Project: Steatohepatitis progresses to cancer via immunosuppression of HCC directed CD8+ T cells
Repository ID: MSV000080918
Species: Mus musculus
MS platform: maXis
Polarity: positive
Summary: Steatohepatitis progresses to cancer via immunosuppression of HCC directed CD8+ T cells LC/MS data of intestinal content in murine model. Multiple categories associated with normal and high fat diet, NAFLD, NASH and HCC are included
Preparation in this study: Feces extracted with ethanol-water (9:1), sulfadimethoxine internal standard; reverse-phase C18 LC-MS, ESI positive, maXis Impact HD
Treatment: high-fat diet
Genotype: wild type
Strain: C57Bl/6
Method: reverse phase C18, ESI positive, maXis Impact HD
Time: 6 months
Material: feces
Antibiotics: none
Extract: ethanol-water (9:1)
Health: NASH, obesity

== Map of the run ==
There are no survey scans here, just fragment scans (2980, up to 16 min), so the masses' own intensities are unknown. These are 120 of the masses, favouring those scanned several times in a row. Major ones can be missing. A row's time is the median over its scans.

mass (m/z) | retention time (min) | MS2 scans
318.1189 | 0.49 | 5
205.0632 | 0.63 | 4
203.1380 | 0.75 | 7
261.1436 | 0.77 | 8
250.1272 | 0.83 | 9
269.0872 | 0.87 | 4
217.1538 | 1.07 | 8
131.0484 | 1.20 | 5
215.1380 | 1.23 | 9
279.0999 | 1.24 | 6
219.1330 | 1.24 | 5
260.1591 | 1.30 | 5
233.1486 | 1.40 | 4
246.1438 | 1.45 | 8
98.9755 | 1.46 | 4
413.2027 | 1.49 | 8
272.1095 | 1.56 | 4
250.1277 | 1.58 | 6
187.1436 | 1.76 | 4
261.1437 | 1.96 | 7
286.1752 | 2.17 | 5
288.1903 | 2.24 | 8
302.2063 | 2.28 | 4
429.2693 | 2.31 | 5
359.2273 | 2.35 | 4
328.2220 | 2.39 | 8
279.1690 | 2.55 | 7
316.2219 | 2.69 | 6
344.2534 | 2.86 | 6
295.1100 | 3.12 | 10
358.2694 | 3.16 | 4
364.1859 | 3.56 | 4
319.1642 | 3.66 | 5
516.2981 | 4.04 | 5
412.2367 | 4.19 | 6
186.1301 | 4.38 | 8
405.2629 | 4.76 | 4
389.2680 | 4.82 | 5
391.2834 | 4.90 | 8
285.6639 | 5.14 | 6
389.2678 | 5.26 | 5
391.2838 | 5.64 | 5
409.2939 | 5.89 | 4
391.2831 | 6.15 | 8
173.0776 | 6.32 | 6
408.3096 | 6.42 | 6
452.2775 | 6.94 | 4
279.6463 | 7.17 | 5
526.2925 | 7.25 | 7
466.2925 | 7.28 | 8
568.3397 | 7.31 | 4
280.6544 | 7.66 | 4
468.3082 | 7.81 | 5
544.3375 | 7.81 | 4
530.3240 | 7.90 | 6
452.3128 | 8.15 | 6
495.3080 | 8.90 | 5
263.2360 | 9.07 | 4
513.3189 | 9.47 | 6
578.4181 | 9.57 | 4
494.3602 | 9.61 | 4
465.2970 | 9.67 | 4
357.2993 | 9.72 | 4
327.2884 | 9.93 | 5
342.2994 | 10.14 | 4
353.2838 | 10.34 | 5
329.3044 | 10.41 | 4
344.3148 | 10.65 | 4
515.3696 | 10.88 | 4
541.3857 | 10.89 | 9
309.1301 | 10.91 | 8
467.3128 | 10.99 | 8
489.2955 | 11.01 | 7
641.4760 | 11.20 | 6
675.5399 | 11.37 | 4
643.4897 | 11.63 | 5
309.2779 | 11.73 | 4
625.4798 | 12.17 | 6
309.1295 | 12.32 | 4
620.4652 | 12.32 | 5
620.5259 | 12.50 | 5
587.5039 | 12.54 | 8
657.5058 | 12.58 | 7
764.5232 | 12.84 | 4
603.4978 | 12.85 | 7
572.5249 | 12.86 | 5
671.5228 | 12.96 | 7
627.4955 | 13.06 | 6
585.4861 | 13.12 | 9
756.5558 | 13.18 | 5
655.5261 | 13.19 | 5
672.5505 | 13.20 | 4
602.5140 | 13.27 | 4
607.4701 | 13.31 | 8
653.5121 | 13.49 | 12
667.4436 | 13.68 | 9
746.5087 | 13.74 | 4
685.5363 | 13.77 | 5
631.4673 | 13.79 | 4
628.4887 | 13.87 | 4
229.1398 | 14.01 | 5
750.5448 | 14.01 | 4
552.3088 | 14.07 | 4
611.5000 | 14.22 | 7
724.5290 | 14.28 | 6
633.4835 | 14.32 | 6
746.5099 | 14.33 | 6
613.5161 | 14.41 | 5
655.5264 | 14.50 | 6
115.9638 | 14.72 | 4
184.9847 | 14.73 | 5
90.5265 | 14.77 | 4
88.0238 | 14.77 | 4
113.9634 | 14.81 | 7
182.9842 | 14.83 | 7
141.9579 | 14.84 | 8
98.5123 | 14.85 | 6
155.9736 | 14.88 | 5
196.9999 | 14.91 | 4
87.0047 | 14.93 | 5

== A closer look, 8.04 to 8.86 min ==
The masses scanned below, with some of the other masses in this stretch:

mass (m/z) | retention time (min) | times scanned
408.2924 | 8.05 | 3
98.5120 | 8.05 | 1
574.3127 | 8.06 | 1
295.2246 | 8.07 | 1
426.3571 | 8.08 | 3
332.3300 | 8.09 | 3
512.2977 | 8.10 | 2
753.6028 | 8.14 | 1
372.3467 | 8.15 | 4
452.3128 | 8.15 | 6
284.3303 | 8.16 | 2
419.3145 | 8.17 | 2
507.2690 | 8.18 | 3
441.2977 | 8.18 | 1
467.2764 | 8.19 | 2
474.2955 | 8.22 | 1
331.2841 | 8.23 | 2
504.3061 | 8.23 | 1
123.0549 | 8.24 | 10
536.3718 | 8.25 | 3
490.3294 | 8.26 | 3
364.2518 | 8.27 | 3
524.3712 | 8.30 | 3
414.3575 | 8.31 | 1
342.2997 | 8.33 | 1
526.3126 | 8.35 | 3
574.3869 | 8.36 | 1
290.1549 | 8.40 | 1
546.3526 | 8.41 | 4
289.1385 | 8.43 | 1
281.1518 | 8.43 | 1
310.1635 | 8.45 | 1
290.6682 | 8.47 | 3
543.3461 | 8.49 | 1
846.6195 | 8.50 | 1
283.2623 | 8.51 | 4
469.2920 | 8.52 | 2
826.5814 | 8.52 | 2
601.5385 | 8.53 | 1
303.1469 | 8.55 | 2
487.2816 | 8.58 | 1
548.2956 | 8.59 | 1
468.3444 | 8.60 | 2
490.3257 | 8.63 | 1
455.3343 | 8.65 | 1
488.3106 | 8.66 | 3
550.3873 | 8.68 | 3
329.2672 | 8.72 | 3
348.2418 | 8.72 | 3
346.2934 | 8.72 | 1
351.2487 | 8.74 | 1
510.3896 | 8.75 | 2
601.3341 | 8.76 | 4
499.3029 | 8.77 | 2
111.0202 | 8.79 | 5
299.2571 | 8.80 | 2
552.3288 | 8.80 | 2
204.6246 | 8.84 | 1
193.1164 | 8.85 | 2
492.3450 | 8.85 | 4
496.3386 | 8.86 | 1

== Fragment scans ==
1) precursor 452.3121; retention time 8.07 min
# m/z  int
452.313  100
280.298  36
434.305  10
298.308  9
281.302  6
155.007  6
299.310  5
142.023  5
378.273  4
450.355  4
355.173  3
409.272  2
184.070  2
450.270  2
Probably LPE O-17:1, C22H46NO6P, as [M+H]+. Confidence 0.75.
Peaks: 452.313: C22H47NO6P+ (precursor); 434.305: C22H45NO5P+; 409.272: C20H42O6P+; 378.273: C19H41NO4P+; 298.308: C19H40NO+; 280.298: C19H38N+

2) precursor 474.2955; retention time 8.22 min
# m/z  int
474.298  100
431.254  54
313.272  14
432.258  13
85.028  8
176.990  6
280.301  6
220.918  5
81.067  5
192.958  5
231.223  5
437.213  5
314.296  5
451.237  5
Comes out with scan 1, and together they fit one molecule, C22H46NO6P, as [M+H]+ there and [M+Na]+ here. So this ion is probably C22H46NNaO6P+.
Peaks: 431.254: C20H41NaO6P+; 313.272: C19H37O3+; 280.301: C19H38N+; 85.028: C4H5O2+

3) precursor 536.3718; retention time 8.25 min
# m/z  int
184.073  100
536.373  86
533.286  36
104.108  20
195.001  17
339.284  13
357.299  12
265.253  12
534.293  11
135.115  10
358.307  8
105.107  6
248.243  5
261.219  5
Fragments are those of a lysophosphatidylcholine. Mass fits LPC 19:1, C27H54NO7P, as [M+H]+.
Peaks: 536.373: C27H55NO7P+ (precursor); 357.299: C21H41O4+; 265.253: C18H33O+; 261.219: C18H29O+; 184.073: C5H15NO4P+; 104.108: C5H14NO+

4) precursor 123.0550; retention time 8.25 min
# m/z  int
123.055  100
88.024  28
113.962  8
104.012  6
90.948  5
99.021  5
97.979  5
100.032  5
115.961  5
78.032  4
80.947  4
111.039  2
Tentative composition C6H7N2O+.

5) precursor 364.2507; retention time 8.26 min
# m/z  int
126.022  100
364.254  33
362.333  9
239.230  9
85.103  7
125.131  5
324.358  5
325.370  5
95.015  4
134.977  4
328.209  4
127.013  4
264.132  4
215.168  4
[M+H]+ of C18H37NO4S; probably Tau-C16:0, CCCCCCCCCCCCCCCC(=O)NCCS(=O)(=O)O or a near isomer. Confidence 0.75. Likely class: Fatty Acyls.
Ranked candidates for C18H37NO4S [M+H]+: Tau-C16:0, CCCCCCCCCCCCCCCC(=O)NCCS(=O)(=O)O, p=32%; something else, p=68%
Peaks: 364.254: C18H38NO4S+ (precursor); 126.022: C2H8NO3S+; 125.131: C9H17+; 95.015: C2H7O2S+

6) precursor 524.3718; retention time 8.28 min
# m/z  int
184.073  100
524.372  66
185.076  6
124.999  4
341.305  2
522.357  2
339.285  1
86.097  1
The ion is C26H55NO7P+. Confidence 1.00. Likely class: Glycerophospholipids.
Peaks: 524.372: C26H55NO7P+ (precursor); 184.073: C5H15NO4P+; 124.999: C2H6O4P+

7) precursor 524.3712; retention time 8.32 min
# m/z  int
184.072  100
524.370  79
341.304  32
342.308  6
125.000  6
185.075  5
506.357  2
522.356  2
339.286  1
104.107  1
The ion is C26H55NO7P+. Confidence 1.00. Likely class: Glycerophospholipids.
Peaks: 524.370: C26H55NO7P+ (precursor); 341.304: C21H41O3+; 184.072: C5H15NO4P+; 125.000: C2H6O4P+

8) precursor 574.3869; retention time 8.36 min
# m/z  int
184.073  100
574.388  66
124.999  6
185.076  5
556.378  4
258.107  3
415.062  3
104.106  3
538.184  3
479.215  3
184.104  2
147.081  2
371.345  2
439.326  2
Level 3: LPC 22:3 | C30H56NO7P | [M+H]+.
Peaks: 574.388: C30H57NO7P+ (precursor); 184.073: C5H15NO4P+; 124.999: C2H6O4P+

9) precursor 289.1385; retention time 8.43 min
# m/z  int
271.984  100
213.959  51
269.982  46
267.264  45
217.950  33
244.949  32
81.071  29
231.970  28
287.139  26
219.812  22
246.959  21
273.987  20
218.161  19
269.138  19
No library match. No formula scored well. By mass alone: 81.071 C6H9+.

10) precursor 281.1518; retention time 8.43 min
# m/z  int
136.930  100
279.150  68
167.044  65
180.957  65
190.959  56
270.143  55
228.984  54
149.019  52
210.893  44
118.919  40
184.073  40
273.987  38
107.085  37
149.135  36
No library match. No formula scored well. By mass alone: 107.085 C8H11+.

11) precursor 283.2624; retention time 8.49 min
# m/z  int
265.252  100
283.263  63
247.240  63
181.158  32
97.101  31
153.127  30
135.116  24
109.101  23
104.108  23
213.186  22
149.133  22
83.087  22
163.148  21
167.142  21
The ion is C18H35O2+. Confidence 1.00.
Peaks: 283.263: C18H35O2+ (precursor); 265.252: C18H33O+; 247.240: C18H31+; 213.186: C13H25O2+; 181.158: C12H21O+; 167.142: C11H19O+; 153.127: C10H17O+; 149.133: C11H17+; 135.116: C10H15+; 109.101: C8H13+; 97.101: C7H13+

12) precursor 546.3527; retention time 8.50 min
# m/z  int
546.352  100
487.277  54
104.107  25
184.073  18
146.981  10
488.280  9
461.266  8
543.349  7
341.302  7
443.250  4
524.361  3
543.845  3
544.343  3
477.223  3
[M+Na]+ of C26H54NO7P. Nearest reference: LPC 18:0; the fit is partial.
Peaks: 546.352: C26H54NNaO7P+ (precursor); 487.277: C23H45NaO7P+; 443.250: C21H41NaO6P+; 341.302: C21H41O3+; 146.981: C2H5NaO4P+; 104.107: C5H14NO+

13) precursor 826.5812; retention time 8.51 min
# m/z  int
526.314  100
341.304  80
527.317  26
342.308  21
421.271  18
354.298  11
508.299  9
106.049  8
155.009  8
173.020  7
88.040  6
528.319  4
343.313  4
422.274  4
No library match. No formula scored well. By mass alone: 106.049 C3H8NO3+, 88.040 C3H6NO2+.

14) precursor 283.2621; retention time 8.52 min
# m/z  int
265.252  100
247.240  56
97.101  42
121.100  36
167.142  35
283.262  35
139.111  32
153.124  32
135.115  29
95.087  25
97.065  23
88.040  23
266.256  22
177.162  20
The ion is C18H35O2+. Confidence 1.00. Likely class: Fatty Acyls.
Peaks: 283.262: C18H35O2+ (precursor); 265.252: C18H33O+; 247.240: C18H31+; 167.142: C11H19O+; 139.111: C9H15O+; 135.115: C10H15+; 121.100: C9H13+; 97.101: C7H13+; 97.065: C6H9O+

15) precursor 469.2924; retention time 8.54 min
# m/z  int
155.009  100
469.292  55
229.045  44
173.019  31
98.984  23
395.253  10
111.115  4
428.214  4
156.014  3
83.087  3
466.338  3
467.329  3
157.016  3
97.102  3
[M+H]+ of LPG O-16:1, C22H45O8P. Confidence 0.92.
Peaks: 469.292: C22H46O8P+ (precursor); 395.253: C19H40O6P+; 229.045: C6H14O7P+; 173.019: C3H10O6P+; 155.009: C3H8O5P+; 98.984: H4O4P+

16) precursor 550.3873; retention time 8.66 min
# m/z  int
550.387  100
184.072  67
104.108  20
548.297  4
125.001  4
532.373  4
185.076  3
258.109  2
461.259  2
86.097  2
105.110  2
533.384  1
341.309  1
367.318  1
Lipid: LPC 20:1 (C28H56NO7P, [M+H]+).
Peaks: 550.387: C28H57NO7P+ (precursor); 532.373: C28H55NO6P+; 184.072: C5H15NO4P+; 125.001: C2H6O4P+; 104.108: C5H14NO+

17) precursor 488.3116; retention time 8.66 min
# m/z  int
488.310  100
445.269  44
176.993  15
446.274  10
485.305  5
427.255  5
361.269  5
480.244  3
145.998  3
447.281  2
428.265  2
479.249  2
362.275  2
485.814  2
A weak lead: LPE O-18:1, C23H48NO6P, [M+Na]+. Confidence 0.58.
Peaks: 488.310: C23H48NNaO6P+ (precursor); 447.281: C21H45NaO6P+; 445.269: C21H43NaO6P+; 427.255: C21H41NaO5P+; 145.998: C2H6NNaO3P+

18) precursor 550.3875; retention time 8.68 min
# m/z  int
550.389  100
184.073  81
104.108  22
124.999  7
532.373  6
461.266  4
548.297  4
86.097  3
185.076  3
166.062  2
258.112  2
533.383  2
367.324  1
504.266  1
Level 3: LPC 20:1 | C28H56NO7P | [M+H]+.
Peaks: 550.389: C28H57NO7P+ (precursor); 532.373: C28H55NO6P+; 184.073: C5H15NO4P+; 124.999: C2H6O4P+; 104.108: C5H14NO+; 86.097: C5H12N+

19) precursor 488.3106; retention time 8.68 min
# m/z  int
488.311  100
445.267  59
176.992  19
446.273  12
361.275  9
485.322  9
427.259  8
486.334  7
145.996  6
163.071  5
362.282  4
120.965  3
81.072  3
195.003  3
A weak lead: LPE O-18:1, C23H48NO6P, [M+Na]+. Confidence 0.60.
Peaks: 488.311: C23H48NNaO6P+ (precursor); 445.267: C21H43NaO6P+; 427.259: C21H41NaO5P+; 362.282: C19H41NO3P+; 176.992: C3H7NaO5P+

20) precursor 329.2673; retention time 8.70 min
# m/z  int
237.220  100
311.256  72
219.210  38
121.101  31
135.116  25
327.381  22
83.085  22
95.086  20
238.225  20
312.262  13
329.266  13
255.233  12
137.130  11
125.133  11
The ion is C19H37O4+. Confidence 1.00.
Peaks: 329.266: C19H37O4+ (precursor); 311.256: C19H35O3+; 255.233: C16H31O2+; 237.220: C16H29O+; 219.210: C16H27+; 135.116: C10H15+; 125.133: C9H17+; 121.101: C9H13+; 95.086: C7H11+; 83.085: C6H11+

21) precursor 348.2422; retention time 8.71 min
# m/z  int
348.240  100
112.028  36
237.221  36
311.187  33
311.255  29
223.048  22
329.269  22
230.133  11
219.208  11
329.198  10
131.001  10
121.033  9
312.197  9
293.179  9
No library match. No formula scored well.

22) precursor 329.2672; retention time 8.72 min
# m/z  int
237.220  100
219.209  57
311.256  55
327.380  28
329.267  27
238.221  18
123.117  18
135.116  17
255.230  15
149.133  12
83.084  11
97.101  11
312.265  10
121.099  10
The ion is C19H37O4+. Confidence 1.00.
Peaks: 329.267: C19H37O4+ (precursor); 311.256: C19H35O3+; 255.230: C16H31O2+; 237.220: C16H29O+; 219.209: C16H27+; 149.133: C11H17+; 135.116: C10H15+; 123.117: C9H15+; 121.099: C9H13+; 97.101: C7H13+; 83.084: C6H11+

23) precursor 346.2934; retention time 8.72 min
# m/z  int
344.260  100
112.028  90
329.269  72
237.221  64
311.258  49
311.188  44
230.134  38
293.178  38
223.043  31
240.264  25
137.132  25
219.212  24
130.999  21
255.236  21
Tentative composition C19H40NO4+. Another ion of the same compound would help confirm this. Much of the strong signal is not assigned to this ion.

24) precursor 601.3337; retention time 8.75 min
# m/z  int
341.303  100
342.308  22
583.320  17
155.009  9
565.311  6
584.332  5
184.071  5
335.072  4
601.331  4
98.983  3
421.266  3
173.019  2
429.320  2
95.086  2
Probably LPI 18:0, C27H53O12P, as [M+H]+. Confidence 0.78.
Peaks: 601.331: C27H54O12P+ (precursor); 583.320: C27H52O11P+; 565.311: C27H50O10P+; 341.303: C21H41O3+; 335.072: C9H20O11P+; 155.009: C3H8O5P+

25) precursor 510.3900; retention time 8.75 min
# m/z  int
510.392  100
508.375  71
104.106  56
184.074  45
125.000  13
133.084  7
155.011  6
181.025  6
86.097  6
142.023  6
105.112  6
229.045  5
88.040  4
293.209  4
The ion is C26H57NO6P+. Confidence 1.00. Likely class: Glycerophospholipids.
Peaks: 510.392: C26H57NO6P+ (precursor); 181.025: C5H10O5P+; 125.000: C2H6O4P+; 104.106: C5H14NO+; 88.040: C3H6NO2+; 86.097: C5H12N+

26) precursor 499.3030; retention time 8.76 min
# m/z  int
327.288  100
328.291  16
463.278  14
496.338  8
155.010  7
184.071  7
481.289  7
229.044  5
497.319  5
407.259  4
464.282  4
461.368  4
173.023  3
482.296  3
A weak lead: LPG 17:0, C23H47O9P, [M+H]+. Confidence 0.89.
Peaks: 481.289: C23H46O8P+; 463.278: C23H44O7P+; 327.288: C20H39O3+; 155.010: C3H8O5P+

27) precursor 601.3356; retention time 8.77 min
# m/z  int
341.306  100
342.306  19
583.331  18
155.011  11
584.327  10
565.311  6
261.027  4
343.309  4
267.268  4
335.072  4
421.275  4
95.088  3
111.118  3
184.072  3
Probably LPI 18:0, C27H53O12P, as [M+H]+. Confidence 0.76.
Peaks: 565.311: C27H50O10P+; 341.306: C21H41O3+; 155.011: C3H8O5P+

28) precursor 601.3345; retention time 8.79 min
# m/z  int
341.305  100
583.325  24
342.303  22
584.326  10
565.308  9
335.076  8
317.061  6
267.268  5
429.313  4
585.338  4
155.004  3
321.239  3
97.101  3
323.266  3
Probably LPI 18:0, C27H53O12P, as [M+H]+. Confidence 0.76.
Peaks: 583.325: C27H52O11P+; 565.308: C27H50O10P+; 341.305: C21H41O3+; 267.268: C18H35O+

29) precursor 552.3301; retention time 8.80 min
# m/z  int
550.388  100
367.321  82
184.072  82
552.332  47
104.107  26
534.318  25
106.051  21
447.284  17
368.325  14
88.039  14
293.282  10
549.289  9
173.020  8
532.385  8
The ion is C26H51NO9P+. Confidence 0.99. Likely class: Glycerophospholipids.
Peaks: 552.332: C26H51NO9P+ (precursor); 534.318: C26H49NO8P+; 447.284: C23H44O6P+; 367.321: C23H43O3+; 293.282: C20H37O+; 184.072: C5H15NO4P+; 173.020: C3H10O6P+; 106.051: C3H8NO3+; 104.107: C5H14NO+; 88.039: C3H6NO2+

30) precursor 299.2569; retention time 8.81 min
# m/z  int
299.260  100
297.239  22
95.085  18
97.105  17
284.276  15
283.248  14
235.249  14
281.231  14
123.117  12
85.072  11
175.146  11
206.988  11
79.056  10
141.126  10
Tentative composition C18H35O3+. Much of the strong signal is not assigned to this ion.

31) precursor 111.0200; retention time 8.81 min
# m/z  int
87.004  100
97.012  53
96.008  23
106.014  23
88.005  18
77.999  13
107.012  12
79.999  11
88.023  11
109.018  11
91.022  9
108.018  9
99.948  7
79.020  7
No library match. No formula scored well. By mass alone: 96.008 C4H2NO2+.

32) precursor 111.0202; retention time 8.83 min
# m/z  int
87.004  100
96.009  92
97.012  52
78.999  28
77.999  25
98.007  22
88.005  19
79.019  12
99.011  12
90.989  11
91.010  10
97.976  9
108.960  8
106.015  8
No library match. No formula scored well. By mass alone: 96.009 C4H2NO2+.

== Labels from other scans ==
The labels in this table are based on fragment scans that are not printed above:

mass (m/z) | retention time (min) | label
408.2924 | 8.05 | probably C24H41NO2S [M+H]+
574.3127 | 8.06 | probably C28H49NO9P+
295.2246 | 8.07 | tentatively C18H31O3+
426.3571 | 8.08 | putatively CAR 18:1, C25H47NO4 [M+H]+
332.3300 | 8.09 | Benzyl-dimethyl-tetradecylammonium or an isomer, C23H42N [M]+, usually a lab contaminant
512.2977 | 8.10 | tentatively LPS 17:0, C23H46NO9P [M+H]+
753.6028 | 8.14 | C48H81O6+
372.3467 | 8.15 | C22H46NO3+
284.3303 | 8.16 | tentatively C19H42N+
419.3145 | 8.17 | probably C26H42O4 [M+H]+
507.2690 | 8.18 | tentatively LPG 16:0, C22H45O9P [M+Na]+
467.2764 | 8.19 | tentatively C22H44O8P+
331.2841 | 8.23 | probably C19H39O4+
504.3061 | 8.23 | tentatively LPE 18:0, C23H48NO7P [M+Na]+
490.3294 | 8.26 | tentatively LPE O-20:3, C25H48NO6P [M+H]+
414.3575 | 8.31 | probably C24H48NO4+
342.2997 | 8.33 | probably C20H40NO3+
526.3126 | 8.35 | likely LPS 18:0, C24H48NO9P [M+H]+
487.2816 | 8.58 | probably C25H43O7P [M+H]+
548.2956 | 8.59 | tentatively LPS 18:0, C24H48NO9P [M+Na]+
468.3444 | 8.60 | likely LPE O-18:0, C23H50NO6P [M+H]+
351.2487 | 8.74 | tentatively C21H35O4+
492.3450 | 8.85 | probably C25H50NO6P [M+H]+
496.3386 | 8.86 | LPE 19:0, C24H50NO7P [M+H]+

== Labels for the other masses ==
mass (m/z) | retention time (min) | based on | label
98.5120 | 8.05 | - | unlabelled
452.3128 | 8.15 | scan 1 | likely LPE O-17:1, C22H46NO6P [M+H]+
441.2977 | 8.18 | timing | probably [M+Na]+ of the molecule that gives 419.3145 (C26H42O4)
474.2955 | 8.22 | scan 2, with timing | probably [M+Na]+ of the molecule that gives 452.3128 (likely LPE O-17:1)
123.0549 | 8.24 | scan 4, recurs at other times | tentatively C6H7N2O+ (perhaps background, or a peak's tail)
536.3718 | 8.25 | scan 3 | LPC 19:1, C27H54NO7P [M+H]+
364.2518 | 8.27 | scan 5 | likely Tau-C16:0 or an isomer, C18H37NO4S [M+H]+
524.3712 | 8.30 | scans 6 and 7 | C26H55NO7P+
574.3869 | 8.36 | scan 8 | LPC 22:3, C30H56NO7P [M+H]+
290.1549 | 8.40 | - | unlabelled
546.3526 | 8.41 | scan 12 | tentatively LPC 18:0 or an isomer, C26H54NO7P [M+Na]+
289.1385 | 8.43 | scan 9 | unlabelled
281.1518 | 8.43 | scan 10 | unlabelled
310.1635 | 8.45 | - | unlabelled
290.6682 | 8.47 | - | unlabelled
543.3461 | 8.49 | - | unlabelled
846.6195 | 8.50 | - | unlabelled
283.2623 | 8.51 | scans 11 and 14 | C18H35O2+
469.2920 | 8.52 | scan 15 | LPG O-16:1, C22H45O8P [M+H]+
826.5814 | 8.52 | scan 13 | unlabelled
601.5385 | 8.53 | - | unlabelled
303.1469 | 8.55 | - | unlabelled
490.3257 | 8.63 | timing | probably [M+Na]+ of the molecule that gives 468.3444 (likely LPE O-18:0)
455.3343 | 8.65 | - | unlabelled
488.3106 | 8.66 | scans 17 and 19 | tentatively LPE O-18:1, C23H48NO6P [M+Na]+
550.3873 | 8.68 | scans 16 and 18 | LPC 20:1, C28H56NO7P [M+H]+
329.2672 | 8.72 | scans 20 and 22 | C19H37O4+
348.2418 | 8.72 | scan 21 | unlabelled
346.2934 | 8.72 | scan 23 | tentatively C19H40NO4+ (the spectrum may be mixed)
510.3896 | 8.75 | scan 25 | C26H57NO6P+
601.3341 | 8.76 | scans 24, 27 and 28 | likely LPI 18:0, C27H53O12P [M+H]+
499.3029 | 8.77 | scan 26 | tentatively LPG 17:0, C23H47O9P [M+H]+
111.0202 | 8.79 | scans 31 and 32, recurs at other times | unlabelled (perhaps background, or a peak's tail)
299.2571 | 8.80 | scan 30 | tentatively C18H35O3+ (the spectrum may be mixed)
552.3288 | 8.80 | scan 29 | C26H51NO9P+
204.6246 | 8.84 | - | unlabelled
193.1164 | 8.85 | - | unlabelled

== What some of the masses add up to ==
- At 8.15 min, 2 masses probably come from one molecule, likely LPE O-17:1 (C22H46NO6P): 452.3128 [M+H]+ and 474.2955 [M+Na]+.
- At 8.17 min, 2 masses probably come from one molecule, C26H42O4: 419.3145 [M+H]+ and 441.2977 [M+Na]+.
- At 8.60 min, 2 masses probably come from one molecule, likely LPE O-18:0 (C23H50NO6P): 468.3444 [M+H]+ and 490.3257 [M+Na]+.